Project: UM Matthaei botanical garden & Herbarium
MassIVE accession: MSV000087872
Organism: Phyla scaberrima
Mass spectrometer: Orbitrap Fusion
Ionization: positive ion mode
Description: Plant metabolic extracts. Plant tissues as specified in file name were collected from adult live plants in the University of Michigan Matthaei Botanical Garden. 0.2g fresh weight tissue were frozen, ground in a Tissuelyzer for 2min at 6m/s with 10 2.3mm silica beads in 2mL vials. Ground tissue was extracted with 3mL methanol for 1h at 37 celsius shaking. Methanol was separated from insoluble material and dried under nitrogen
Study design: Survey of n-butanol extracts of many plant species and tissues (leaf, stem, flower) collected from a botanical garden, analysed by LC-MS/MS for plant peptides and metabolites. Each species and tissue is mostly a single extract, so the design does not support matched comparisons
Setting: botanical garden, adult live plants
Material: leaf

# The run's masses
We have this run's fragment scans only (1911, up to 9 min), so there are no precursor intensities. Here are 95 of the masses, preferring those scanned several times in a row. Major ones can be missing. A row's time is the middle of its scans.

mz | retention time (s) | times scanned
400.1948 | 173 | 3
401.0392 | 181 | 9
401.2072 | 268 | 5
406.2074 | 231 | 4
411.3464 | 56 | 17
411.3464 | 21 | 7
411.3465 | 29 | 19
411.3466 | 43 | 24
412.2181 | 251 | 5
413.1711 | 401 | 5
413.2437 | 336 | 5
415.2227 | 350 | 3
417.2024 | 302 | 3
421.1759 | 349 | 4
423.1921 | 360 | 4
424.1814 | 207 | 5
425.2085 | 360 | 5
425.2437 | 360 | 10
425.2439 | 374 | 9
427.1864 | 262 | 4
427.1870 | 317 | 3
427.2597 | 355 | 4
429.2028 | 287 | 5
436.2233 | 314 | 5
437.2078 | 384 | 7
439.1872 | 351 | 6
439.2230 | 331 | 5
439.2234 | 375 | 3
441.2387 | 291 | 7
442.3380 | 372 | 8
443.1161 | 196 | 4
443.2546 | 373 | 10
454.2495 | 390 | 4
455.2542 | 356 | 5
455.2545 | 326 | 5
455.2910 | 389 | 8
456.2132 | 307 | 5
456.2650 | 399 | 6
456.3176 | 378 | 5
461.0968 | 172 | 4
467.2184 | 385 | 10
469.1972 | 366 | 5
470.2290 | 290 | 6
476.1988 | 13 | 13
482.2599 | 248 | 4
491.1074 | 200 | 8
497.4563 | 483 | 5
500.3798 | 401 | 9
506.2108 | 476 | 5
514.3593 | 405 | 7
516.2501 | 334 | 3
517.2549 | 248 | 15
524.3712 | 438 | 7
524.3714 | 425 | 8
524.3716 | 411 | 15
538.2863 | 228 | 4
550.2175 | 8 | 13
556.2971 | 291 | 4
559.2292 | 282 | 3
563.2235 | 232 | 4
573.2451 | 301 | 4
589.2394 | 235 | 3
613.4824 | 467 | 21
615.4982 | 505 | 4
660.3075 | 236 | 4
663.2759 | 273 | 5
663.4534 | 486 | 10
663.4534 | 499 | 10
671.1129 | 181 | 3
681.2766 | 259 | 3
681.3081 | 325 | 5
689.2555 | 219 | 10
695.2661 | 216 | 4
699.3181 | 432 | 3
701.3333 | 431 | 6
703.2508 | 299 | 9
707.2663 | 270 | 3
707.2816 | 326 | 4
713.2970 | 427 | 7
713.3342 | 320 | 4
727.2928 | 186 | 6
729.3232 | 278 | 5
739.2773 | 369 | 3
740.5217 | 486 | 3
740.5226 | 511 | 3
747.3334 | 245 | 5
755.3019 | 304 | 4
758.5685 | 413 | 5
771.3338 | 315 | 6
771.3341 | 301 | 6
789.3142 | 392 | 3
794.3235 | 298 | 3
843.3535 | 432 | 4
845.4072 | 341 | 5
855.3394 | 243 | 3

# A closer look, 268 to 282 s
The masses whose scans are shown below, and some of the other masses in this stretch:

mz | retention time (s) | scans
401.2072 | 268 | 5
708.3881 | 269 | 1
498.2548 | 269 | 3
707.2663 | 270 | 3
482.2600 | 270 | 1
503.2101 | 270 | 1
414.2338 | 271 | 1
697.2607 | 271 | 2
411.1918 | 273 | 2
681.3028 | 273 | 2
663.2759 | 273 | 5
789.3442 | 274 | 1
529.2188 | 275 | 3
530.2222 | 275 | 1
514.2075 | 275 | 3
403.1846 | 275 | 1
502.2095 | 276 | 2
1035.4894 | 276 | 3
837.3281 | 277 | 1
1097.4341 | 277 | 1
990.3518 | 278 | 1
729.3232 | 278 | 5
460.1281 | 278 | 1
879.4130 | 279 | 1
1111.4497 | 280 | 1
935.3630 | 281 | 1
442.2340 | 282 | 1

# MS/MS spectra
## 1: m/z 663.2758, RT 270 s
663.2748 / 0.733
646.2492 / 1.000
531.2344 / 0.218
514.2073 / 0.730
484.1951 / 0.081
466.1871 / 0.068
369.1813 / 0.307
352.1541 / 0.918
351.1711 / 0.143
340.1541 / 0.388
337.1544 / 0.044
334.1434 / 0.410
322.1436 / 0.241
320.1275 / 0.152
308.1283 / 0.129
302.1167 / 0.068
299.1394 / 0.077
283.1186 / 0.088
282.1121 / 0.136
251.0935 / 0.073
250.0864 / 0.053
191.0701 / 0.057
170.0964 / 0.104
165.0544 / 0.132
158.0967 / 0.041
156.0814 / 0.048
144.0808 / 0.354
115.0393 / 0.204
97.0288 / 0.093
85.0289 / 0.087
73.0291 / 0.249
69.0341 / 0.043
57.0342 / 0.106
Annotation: Likely formula C32H42N2O13 ([M+H]+, ion C32H43N2O13+).
Peaks: 663.2748: precursor | 646.2492: C32H40NO13+ loss of NH3 | 531.2344: C27H35N2O9+ | 514.2073: C27H32NO9+ | 466.1871: C26H28NO7+ | 369.1813: C21H25N2O4+ | 352.1541: C21H22NO4+ | 351.1711: C21H23N2O3+ | 340.1541: C20H22NO4+ | 337.1544: C20H21N2O3+ | 334.1434: C21H20NO3+ | 322.1436: C20H20NO3+ | 320.1275: C20H18NO3+ | 308.1283: C19H18NO3+ | 299.1394: C17H19N2O3+ | 283.1186: C14H19O6+ | 282.1121: C17H16NO3+ | 250.0864: C16H12NO2+ | 191.0701: C11H11O3+ | 170.0964: C12H12N+ | 165.0544: C9H9O3+ | 158.0967: C11H12N+ | 156.0814: C11H10N+ | 144.0808: C10H10N+ | 115.0393: C5H7O3+ | 97.0288: C5H5O2+ | 85.0289: C4H5O2+ | 73.0291: C3H5O2+ | 69.0341: C4H5O+ | 57.0342: C3H5O+

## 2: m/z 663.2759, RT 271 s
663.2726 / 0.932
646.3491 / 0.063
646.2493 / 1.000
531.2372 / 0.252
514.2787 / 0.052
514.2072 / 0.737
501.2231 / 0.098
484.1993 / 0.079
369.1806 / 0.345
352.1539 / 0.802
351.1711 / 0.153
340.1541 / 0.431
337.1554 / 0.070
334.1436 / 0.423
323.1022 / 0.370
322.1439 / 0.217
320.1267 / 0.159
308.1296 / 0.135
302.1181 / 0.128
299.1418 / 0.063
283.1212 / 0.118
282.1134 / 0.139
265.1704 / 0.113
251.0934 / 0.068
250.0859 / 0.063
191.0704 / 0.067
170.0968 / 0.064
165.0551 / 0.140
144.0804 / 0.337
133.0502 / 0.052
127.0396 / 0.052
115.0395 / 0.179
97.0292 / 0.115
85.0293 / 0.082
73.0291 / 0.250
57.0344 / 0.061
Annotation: Likely formula C32H42N2O13 ([M+H]+, ion C32H43N2O13+).
Peaks: 663.2726: precursor | 646.2493: C32H40NO13+ loss of NH3 | 514.2072: C27H32NO9+ | 501.2231: C26H33N2O8+ | 369.1806: C21H25N2O4+ | 352.1539: C21H22NO4+ | 351.1711: C21H23N2O3+ | 340.1541: C20H22NO4+ | 337.1554: C20H21N2O3+ | 334.1436: C21H20NO3+ | 323.1022: C18H15N2O4+ | 322.1439: C20H20NO3+ | 302.1181: C20H16NO2+ | 283.1212: C17H17NO3+• | 282.1134: C17H16NO3+ | 265.1704: C18H21N2+ | 250.0859: C16H12NO2+ | 191.0704: C11H11O3+ | 170.0968: C12H12N+ | 165.0551: C9H9O3+ | 144.0804: C10H10N+ | 133.0502: C5H9O4+ | 127.0396: C6H7O3+ | 115.0395: C5H7O3+ | 97.0292: C5H5O2+ | 85.0293: C4H5O2+ | 73.0291: C3H5O2+ | 57.0344: C3H5O+

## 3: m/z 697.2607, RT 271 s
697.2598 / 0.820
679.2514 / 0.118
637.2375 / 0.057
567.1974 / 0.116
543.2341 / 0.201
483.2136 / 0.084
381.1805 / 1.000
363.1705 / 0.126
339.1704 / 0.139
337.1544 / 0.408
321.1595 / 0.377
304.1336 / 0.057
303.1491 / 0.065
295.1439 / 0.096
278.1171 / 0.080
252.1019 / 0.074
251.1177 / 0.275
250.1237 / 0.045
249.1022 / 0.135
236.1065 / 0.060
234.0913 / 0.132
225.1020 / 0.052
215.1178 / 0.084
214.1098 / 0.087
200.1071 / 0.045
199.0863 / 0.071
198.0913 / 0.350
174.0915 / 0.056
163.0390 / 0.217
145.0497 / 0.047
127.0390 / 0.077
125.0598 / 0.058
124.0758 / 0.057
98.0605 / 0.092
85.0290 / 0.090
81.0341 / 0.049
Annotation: Best ion formula, uncertain: C35H41N2O13+.
Peaks: 697.2598: precursor | 679.2514: C35H39N2O12+ loss of H2O | 567.1974: C29H31N2O10+ | 543.2341: C28H35N2O9+ | 483.2136: C26H31N2O7+ | 381.1805: C22H25N2O4+ | 363.1705: C22H23N2O3+ | 339.1704: C20H23N2O3+ | 337.1544: C20H21N2O3+ | 321.1595: C20H21N2O2+ | 304.1336: C20H18NO2+ | 303.1491: C20H19N2O+ | 295.1439: C18H19N2O2+ | 278.1171: C18H16NO2+ | 252.1019: C16H14NO2+ | 251.1177: C16H15N2O+ | 250.1237: C17H16NO+ | 249.1022: C16H13N2O+ | 236.1065: C16H14NO+ | 234.0913: C16H12NO+ | 225.1020: C14H13N2O+ | 215.1178: C13H15N2O+ | 200.1071: C13H14NO+ | 199.0863: C12H11N2O+ | 198.0913: C13H12NO+ | 174.0915: C11H12NO+ | 163.0390: C9H7O3+ | 145.0497: C6H9O4+ | 127.0390: C6H7O3+ | 125.0598: C7H9O2+ | 124.0758: C7H10NO+ | 98.0605: C5H8NO+ | 85.0290: C4H5O2+ | 81.0341: C5H5O+

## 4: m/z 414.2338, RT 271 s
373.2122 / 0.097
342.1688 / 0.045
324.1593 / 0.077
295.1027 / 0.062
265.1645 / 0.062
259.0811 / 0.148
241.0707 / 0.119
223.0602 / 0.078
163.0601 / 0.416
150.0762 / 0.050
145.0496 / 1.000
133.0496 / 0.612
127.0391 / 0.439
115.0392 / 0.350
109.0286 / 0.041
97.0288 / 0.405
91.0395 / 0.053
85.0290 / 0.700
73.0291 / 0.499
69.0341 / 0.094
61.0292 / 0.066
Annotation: Tentatively hexyl 6-O-pentopyranosylhexopyranoside, CCCCCCOC1OC(COC2OCC(O)C(O)C2O)C(O)C(O)C1O or a related isomer (C17H32O10, [M+NH4]+).
Ranked candidates for C17H32O10 [M+NH4]+: hexyl 6-O-pentopyranosylhexopyranoside, CCCCCCOC1OC(COC2OCC(O)C(O)C2O)C(O)C(O)C1O 0.42 | 1-Hexanol arabinosylglucoside, CCCCCCOC1OC(COC2OC(CO)C(O)C2O)C(O)C(O)C1O 0.09 | not listed 0.49
Peaks: 265.1645: C12H25O6+ | 223.0602: C11H11O5+ | 163.0601: C6H11O5+ | 150.0762: C5H12NO4+ | 145.0496: C6H9O4+ | 133.0496: C5H9O4+ | 127.0391: C6H7O3+ | 115.0392: C5H7O3+ | 109.0286: C6H5O2+ | 97.0288: C5H5O2+ | 91.0395: C3H7O3+ | 85.0290: C4H5O2+ | 73.0291: C3H5O2+ | 69.0341: C4H5O+ | 61.0292: C2H5O2+

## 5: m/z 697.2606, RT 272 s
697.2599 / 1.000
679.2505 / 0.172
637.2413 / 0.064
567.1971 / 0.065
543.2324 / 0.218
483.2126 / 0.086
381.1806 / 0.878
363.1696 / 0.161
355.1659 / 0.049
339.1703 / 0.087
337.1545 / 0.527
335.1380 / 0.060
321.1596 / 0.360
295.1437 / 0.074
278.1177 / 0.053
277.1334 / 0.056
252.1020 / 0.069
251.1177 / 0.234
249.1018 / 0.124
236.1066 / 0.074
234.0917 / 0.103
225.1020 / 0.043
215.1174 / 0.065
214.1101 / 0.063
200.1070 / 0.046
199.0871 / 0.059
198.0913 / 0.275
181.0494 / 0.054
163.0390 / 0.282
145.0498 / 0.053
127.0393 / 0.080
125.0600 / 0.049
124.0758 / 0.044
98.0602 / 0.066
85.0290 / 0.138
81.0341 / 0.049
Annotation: Best ion formula, uncertain: C35H41N2O13+.
Peaks: 697.2599: precursor | 679.2505: C35H39N2O12+ loss of H2O | 637.2413: C33H37N2O11+ loss of C2H4O2 | 567.1971: C29H31N2O10+ | 543.2324: C28H35N2O9+ | 483.2126: C26H31N2O7+ | 381.1806: C22H25N2O4+ | 363.1696: C22H23N2O3+ | 355.1659: C20H23N2O4+ | 339.1703: C20H23N2O3+ | 337.1545: C20H21N2O3+ | 321.1596: C20H21N2O2+ | 295.1437: C18H19N2O2+ | 278.1177: C18H16NO2+ | 277.1334: C18H17N2O+ | 252.1020: C16H14NO2+ | 251.1177: C16H15N2O+ | 249.1018: C16H13N2O+ | 236.1066: C16H14NO+ | 234.0917: C16H12NO+ | 225.1020: C14H13N2O+ | 215.1174: C13H15N2O+ | 200.1070: C13H14NO+ | 199.0871: C12H11N2O+ | 198.0913: C13H12NO+ | 181.0494: C9H9O4+ | 163.0390: C9H7O3+ | 145.0498: C6H9O4+ | 127.0393: C6H7O3+ | 125.0600: C7H9O2+ | 124.0758: C7H10NO+ | 98.0602: C5H8NO+ | 85.0290: C4H5O2+ | 81.0341: C5H5O+

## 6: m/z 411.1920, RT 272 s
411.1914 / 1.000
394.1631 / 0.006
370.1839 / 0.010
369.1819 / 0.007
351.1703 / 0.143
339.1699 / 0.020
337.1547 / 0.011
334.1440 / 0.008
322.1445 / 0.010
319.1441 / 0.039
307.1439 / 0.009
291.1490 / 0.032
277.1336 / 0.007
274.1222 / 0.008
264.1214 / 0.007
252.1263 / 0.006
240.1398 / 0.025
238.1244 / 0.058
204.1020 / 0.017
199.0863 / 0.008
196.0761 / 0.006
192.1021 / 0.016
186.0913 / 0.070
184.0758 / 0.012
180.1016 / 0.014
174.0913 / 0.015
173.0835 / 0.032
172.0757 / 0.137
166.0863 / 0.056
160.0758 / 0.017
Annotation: Likely formula C23H26N2O5 ([M+H]+, ion C23H27N2O5+).
Peaks: 411.1914: precursor | 369.1819: C21H25N2O4+ loss of C2H2O | 351.1703: C21H23N2O3+ loss of C2H4O2 | 339.1699: C20H23N2O3+ loss of C3H4O2 | 337.1547: C20H21N2O3+ loss of C3H6O2 | 334.1440: C21H20NO3+ loss of C2H7NO2 | 322.1445: C20H20NO3+ loss of C3H7NO2 | 319.1441: C20H19N2O2+ loss of C3H8O3 | 307.1439: C19H19N2O2+ | 291.1490: C19H19N2O+ | 277.1336: C18H17N2O+ | 274.1222: C19H16NO+ | 204.1020: C12H14NO2+ | 199.0863: C12H11N2O+ | 196.0761: C13H10NO+ | 192.1021: C11H14NO2+ | 186.0913: C12H12NO+ | 184.0758: C12H10NO+ | 180.1016: C10H14NO2+ | 174.0913: C11H12NO+ | 173.0835: C11H11NO+• | 172.0757: C11H10NO+ | 166.0863: C9H12NO2+ | 160.0758: C10H10NO+

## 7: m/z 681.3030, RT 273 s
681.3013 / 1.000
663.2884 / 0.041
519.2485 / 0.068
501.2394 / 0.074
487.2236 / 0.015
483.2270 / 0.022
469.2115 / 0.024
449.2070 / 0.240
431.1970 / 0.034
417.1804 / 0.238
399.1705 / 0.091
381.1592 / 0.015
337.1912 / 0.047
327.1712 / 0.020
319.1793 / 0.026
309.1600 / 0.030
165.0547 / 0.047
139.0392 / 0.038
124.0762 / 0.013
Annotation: Precursor loses C6H12O6 to 501.2394. Small ions: 139.0392 C7H7O3+, 124.0762 C7H10NO+.

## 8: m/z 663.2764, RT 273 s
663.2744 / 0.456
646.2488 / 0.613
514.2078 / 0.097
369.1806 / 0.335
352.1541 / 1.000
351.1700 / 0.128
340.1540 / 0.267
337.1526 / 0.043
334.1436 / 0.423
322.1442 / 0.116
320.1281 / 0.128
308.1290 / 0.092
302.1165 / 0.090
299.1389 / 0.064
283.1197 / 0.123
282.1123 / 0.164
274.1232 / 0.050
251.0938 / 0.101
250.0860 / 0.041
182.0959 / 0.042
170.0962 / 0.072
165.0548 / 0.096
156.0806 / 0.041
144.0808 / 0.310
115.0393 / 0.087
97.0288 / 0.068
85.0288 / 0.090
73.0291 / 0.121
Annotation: Likely formula C32H42N2O13 ([M+H]+, ion C32H43N2O13+).
Peaks: 663.2744: precursor | 646.2488: C32H40NO13+ loss of NH3 | 514.2078: C27H32NO9+ | 369.1806: C21H25N2O4+ | 352.1541: C21H22NO4+ | 351.1700: C21H23N2O3+ | 340.1540: C20H22NO4+ | 334.1436: C21H20NO3+ | 322.1442: C20H20NO3+ | 320.1281: C20H18NO3+ | 308.1290: C19H18NO3+ | 299.1389: C17H19N2O3+ | 283.1197: C17H17NO3+• | 282.1123: C17H16NO3+ | 274.1232: C19H16NO+ | 251.0938: C16H13NO2+• | 250.0860: C16H12NO2+ | 182.0959: C13H12N+ | 170.0962: C12H12N+ | 165.0548: C9H9O3+ | 156.0806: C11H10N+ | 144.0808: C10H10N+ | 115.0393: C5H7O3+ | 97.0288: C5H5O2+ | 85.0288: C4H5O2+ | 73.0291: C3H5O2+

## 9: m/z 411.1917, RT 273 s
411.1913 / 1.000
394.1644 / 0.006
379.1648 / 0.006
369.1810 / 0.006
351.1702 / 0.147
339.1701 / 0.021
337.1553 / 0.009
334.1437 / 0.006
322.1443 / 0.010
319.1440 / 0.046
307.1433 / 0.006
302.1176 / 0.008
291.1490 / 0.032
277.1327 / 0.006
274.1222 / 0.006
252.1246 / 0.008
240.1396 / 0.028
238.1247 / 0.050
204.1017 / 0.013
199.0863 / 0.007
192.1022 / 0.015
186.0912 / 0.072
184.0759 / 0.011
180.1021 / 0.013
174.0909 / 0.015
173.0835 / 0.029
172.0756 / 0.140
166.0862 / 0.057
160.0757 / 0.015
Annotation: Likely formula C23H26N2O5 ([M+H]+, ion C23H27N2O5+).
Peaks: 411.1913: precursor | 394.1644: C23H24NO5+ loss of NH3 | 379.1648: C22H23N2O4+ loss of CH4O | 369.1810: C21H25N2O4+ loss of C2H2O | 351.1702: C21H23N2O3+ loss of C2H4O2 | 339.1701: C20H23N2O3+ loss of C3H4O2 | 337.1553: C20H21N2O3+ loss of C3H6O2 | 334.1437: C21H20NO3+ loss of C2H7NO2 | 322.1443: C20H20NO3+ loss of C3H7NO2 | 319.1440: C20H19N2O2+ loss of C3H8O3 | 302.1176: C20H16NO2+ | 291.1490: C19H19N2O+ | 274.1222: C19H16NO+ | 204.1017: C12H14NO2+ | 199.0863: C12H11N2O+ | 192.1022: C11H14NO2+ | 186.0912: C12H12NO+ | 184.0759: C12H10NO+ | 180.1021: C10H14NO2+ | 174.0909: C11H12NO+ | 173.0835: C11H11NO+• | 172.0756: C11H10NO+ | 166.0862: C9H12NO2+ | 160.0757: C10H10NO+

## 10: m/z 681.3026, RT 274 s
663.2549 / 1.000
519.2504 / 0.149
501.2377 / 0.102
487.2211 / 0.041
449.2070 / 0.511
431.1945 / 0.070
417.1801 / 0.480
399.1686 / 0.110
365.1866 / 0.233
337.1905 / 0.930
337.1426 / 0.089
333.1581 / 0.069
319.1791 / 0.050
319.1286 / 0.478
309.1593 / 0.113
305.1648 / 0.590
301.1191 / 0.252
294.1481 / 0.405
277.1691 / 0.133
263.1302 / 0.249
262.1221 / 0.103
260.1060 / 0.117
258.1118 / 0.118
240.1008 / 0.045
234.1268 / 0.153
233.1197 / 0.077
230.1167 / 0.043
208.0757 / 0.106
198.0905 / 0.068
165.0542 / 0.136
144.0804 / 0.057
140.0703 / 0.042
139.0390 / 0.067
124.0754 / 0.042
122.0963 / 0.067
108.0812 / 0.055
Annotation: Precursor loses C6H10O5 to 519.2504. Small ions: 139.0390 C7H7O3+, 122.0963 C8H12N+, 108.0812 C7H10N+.

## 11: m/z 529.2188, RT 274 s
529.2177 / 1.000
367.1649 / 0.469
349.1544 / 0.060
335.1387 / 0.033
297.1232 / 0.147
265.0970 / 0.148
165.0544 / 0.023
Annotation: Tentatively 3,4-dehydro-strictosidine, C=CC1C(OC2OC(CO)C(O)C(O)C2O)OC=C(C(=O)OC)C1CC1=NCCc2c1[nH]c1ccccc21 or a related isomer (C27H32N2O9, [M+H]+).
Ranked candidates for C27H32N2O9 [M+H]+: 3,4-dehydro-strictosidine, C=CC1C(OC2OC(CO)C(O)C(O)C2O)OC=C(C(=O)OC)C1CC1=NCCc2c1[nH]c1ccccc21 0.40 | C=CC1C(O)OC=C(C(=O)OC)C1CC1=NCCc2c1n(C1OC(CO)C(O)C(O)C1O)c1ccccc21 (in silico) 0.03 | not listed 0.57
Peaks: 529.2177: precursor | 367.1649: C21H23N2O4+ | 349.1544: C21H21N2O3+ | 335.1387: C20H19N2O3+ | 297.1232: C17H17N2O3+ | 265.0970: C16H13N2O2+ | 165.0544: C9H9O3+

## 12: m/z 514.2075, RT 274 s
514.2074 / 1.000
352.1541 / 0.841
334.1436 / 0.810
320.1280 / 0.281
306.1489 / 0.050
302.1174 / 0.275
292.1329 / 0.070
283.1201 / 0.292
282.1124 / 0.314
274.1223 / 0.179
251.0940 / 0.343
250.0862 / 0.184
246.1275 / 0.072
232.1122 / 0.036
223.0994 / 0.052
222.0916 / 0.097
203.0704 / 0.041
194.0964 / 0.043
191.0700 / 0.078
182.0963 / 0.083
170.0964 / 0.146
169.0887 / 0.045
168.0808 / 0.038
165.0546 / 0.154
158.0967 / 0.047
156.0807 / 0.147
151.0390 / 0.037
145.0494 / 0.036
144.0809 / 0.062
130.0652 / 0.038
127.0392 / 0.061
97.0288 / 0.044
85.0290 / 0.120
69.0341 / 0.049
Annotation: Ion formula C27H32NO9+; adduct and structure open.
Peaks: 514.2074: precursor | 352.1541: C21H22NO4+ | 334.1436: C21H20NO3+ | 320.1280: C20H18NO3+ | 306.1489: C20H20NO2+ | 302.1174: C20H16NO2+ | 292.1329: C19H18NO2+ | 283.1201: C17H17NO3+• | 282.1124: C17H16NO3+ | 274.1223: C19H16NO+ | 251.0940: C16H13NO2+• | 250.0862: C16H12NO2+ | 246.1275: C18H16N+ | 232.1122: C17H14N+ | 222.0916: C15H12NO+ | 203.0704: C12H11O3+ | 194.0964: C14H12N+ | 191.0700: C11H11O3+ | 182.0963: C13H12N+ | 170.0964: C12H12N+ | 168.0808: C12H10N+ | 165.0546: C9H9O3+ | 158.0967: C11H12N+ | 156.0807: C11H10N+ | 151.0390: C8H7O3+ | 145.0494: C6H9O4+ | 144.0809: C10H10N+ | 130.0652: C9H8N+ | 127.0392: C6H7O3+ | 97.0288: C5H5O2+ | 85.0290: C4H5O2+ | 69.0341: C4H5O+

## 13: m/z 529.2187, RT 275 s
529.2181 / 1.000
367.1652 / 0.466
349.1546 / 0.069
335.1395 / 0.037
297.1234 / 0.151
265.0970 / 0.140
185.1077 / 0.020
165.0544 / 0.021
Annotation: Tentatively 3,4-dehydro-strictosidine, C=CC1C(OC2OC(CO)C(O)C(O)C2O)OC=C(C(=O)OC)C1CC1=NCCc2c1[nH]c1ccccc21 or a related isomer (C27H32N2O9, [M+H]+).
Ranked candidates for C27H32N2O9 [M+H]+: 3,4-dehydro-strictosidine, C=CC1C(OC2OC(CO)C(O)C(O)C2O)OC=C(C(=O)OC)C1CC1=NCCc2c1[nH]c1ccccc21 0.40 | C=CC1C(O)OC=C(C(=O)OC)C1CC1=NCCc2c1n(C1OC(CO)C(O)C(O)C1O)c1ccccc21 (in silico) 0.03 | not listed 0.57
Peaks: 529.2181: precursor | 367.1652: C21H23N2O4+ | 349.1546: C21H21N2O3+ | 335.1395: C20H19N2O3+ | 297.1234: C17H17N2O3+ | 265.0970: C16H13N2O2+ | 185.1077: C12H13N2+ | 165.0544: C9H9O3+

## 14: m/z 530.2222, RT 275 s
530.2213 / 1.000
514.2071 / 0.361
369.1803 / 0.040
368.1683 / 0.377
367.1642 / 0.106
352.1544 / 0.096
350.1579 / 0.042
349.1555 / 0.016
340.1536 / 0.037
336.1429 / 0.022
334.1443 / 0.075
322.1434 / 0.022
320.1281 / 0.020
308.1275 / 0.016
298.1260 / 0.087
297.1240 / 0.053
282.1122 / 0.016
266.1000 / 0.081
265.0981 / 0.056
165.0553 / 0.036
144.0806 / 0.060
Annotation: Ion formula C27H33N2O9+; adduct and structure open. The selected precursor is its M+1 isotope peak.

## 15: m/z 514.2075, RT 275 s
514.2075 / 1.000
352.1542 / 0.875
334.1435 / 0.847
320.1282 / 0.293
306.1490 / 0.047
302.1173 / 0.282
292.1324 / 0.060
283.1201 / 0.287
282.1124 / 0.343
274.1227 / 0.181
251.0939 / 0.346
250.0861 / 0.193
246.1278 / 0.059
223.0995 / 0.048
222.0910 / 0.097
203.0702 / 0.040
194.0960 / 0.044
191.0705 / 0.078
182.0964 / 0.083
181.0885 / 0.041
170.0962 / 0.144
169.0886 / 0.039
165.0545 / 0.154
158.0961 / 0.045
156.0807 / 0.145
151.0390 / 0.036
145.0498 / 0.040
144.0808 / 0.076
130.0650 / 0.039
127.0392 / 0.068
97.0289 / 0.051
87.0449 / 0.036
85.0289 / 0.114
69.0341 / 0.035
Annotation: Ion formula C27H32NO9+; adduct and structure open.
Peaks: 514.2075: precursor | 352.1542: C21H22NO4+ | 334.1435: C21H20NO3+ | 320.1282: C20H18NO3+ | 306.1490: C20H20NO2+ | 302.1173: C20H16NO2+ | 292.1324: C19H18NO2+ | 283.1201: C17H17NO3+• | 282.1124: C17H16NO3+ | 274.1227: C19H16NO+ | 251.0939: C16H13NO2+• | 250.0861: C16H12NO2+ | 246.1278: C18H16N+ | 222.0910: C15H12NO+ | 203.0702: C12H11O3+ | 194.0960: C14H12N+ | 191.0705: C11H11O3+ | 182.0964: C13H12N+ | 170.0962: C12H12N+ | 165.0545: C9H9O3+ | 158.0961: C11H12N+ | 156.0807: C11H10N+ | 151.0390: C8H7O3+ | 145.0498: C6H9O4+ | 144.0808: C10H10N+ | 130.0650: C9H8N+ | 127.0392: C6H7O3+ | 97.0289: C5H5O2+ | 87.0449: C4H7O2+ | 85.0289: C4H5O2+ | 69.0341: C4H5O+

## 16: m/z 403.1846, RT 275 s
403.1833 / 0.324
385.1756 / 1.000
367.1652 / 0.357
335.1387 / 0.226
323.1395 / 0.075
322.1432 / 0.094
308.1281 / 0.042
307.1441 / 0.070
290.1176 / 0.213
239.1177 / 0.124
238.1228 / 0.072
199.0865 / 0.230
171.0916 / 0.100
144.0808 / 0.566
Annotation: Small ions: 171.0916 C11H11N2+, 144.0808 C10H10N+.

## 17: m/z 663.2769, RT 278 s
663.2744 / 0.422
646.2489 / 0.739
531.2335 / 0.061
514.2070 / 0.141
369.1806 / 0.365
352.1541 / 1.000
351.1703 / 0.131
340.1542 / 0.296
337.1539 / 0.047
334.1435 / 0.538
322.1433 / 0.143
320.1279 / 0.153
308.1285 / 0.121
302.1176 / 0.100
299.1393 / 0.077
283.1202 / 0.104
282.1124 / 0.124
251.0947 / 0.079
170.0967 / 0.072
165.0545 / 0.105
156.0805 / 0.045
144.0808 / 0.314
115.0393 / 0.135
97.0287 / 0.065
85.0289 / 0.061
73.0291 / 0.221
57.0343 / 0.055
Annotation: Likely formula C32H42N2O13 ([M+H]+, ion C32H43N2O13+).
Peaks: 663.2744: precursor | 646.2489: C32H40NO13+ loss of NH3 | 531.2335: C27H35N2O9+ | 514.2070: C27H32NO9+ | 369.1806: C21H25N2O4+ | 352.1541: C21H22NO4+ | 351.1703: C21H23N2O3+ | 340.1542: C20H22NO4+ | 337.1539: C20H21N2O3+ | 334.1435: C21H20NO3+ | 322.1433: C20H20NO3+ | 320.1279: C20H18NO3+ | 308.1285: C19H18NO3+ | 302.1176: C20H16NO2+ | 299.1393: C17H19N2O3+ | 283.1202: C17H17NO3+• | 282.1124: C17H16NO3+ | 170.0967: C12H12N+ | 165.0545: C9H9O3+ | 156.0805: C11H10N+ | 144.0808: C10H10N+ | 115.0393: C5H7O3+ | 97.0287: C5H5O2+ | 85.0289: C4H5O2+ | 73.0291: C3H5O2+ | 57.0343: C3H5O+

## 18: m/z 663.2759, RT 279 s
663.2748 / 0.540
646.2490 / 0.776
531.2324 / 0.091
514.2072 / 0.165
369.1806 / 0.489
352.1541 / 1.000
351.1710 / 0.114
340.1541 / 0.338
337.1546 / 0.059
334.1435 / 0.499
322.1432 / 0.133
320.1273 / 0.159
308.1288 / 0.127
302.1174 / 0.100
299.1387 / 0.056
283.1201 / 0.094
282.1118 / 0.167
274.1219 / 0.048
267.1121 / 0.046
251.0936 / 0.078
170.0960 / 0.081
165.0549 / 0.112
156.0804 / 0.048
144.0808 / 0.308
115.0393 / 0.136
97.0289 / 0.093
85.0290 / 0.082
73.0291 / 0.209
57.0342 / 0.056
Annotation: Likely formula C32H42N2O13 ([M+H]+, ion C32H43N2O13+).
Peaks: 663.2748: precursor | 646.2490: C32H40NO13+ loss of NH3 | 514.2072: C27H32NO9+ | 369.1806: C21H25N2O4+ | 352.1541: C21H22NO4+ | 351.1710: C21H23N2O3+ | 340.1541: C20H22NO4+ | 337.1546: C20H21N2O3+ | 334.1435: C21H20NO3+ | 322.1432: C20H20NO3+ | 320.1273: C20H18NO3+ | 308.1288: C19H18NO3+ | 302.1174: C20H16NO2+ | 299.1387: C17H19N2O3+ | 282.1118: C17H16NO3+ | 274.1219: C19H16NO+ | 267.1121: C16H15N2O2+ | 170.0960: C12H12N+ | 165.0549: C9H9O3+ | 156.0804: C11H10N+ | 144.0808: C10H10N+ | 115.0393: C5H7O3+ | 97.0289: C5H5O2+ | 85.0290: C4H5O2+ | 73.0291: C3H5O2+ | 57.0342: C3H5O+

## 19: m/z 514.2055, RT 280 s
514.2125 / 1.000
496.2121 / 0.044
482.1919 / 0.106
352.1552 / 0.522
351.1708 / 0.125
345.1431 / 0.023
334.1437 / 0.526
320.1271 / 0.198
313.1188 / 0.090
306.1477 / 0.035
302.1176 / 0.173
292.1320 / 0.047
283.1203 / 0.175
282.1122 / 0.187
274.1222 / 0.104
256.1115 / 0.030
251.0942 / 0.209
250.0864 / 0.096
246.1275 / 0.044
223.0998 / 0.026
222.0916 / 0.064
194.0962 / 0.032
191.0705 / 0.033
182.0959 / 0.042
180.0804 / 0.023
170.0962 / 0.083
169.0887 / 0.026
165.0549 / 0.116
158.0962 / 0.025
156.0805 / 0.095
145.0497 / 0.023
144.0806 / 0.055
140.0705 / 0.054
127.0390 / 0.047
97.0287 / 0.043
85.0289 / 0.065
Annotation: Small ions: 170.0962 C12H12N+, 156.0805 C11H10N+, 144.0806 C10H10N+, 140.0705 C7H10NO2+, 127.0390 C6H7O3+, 97.0287 C5H5O2+, 85.0289 C4H5O2+. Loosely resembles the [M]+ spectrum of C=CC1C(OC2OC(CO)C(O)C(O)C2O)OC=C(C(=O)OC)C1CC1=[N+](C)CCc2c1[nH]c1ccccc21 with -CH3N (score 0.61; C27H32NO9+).

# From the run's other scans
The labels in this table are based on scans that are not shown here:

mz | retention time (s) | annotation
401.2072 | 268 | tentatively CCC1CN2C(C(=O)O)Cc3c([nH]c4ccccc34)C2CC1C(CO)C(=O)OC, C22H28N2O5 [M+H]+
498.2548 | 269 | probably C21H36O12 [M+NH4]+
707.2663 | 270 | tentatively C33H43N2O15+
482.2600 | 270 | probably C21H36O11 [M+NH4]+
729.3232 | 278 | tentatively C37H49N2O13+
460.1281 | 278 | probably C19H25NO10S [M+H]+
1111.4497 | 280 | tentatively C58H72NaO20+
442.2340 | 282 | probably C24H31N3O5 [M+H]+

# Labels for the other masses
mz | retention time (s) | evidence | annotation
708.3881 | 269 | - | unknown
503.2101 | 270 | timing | probably [M+Na]+ of the molecule that gives 498.2548 (C21H36O12)
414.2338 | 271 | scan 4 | tentatively hexyl 6-O-pentopyranosylhexopyranoside or an isomer, C17H32O10 [M+NH4]+
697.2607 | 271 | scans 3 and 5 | tentatively C35H41N2O13+
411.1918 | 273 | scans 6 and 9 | probably C23H26N2O5 [M+H]+
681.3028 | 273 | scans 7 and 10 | unknown
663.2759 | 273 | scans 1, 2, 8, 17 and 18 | probably C32H42N2O13 [M+H]+
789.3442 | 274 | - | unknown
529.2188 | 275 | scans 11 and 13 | tentatively 3,4-dehydro-strictosidine or an isomer, C27H32N2O9 [M+H]+
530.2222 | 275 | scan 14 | perhaps an isotope peak of C27H33N2O9+
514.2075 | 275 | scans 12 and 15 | C27H32NO9+
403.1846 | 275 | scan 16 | unknown
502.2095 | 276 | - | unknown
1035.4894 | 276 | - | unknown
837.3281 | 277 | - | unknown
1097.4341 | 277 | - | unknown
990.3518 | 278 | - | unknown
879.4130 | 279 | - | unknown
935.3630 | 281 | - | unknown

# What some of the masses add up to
- At 269 s, 2 masses probably come from one molecule, C21H36O12: 498.2548 [M+NH4]+ and 503.2101 [M+Na]+.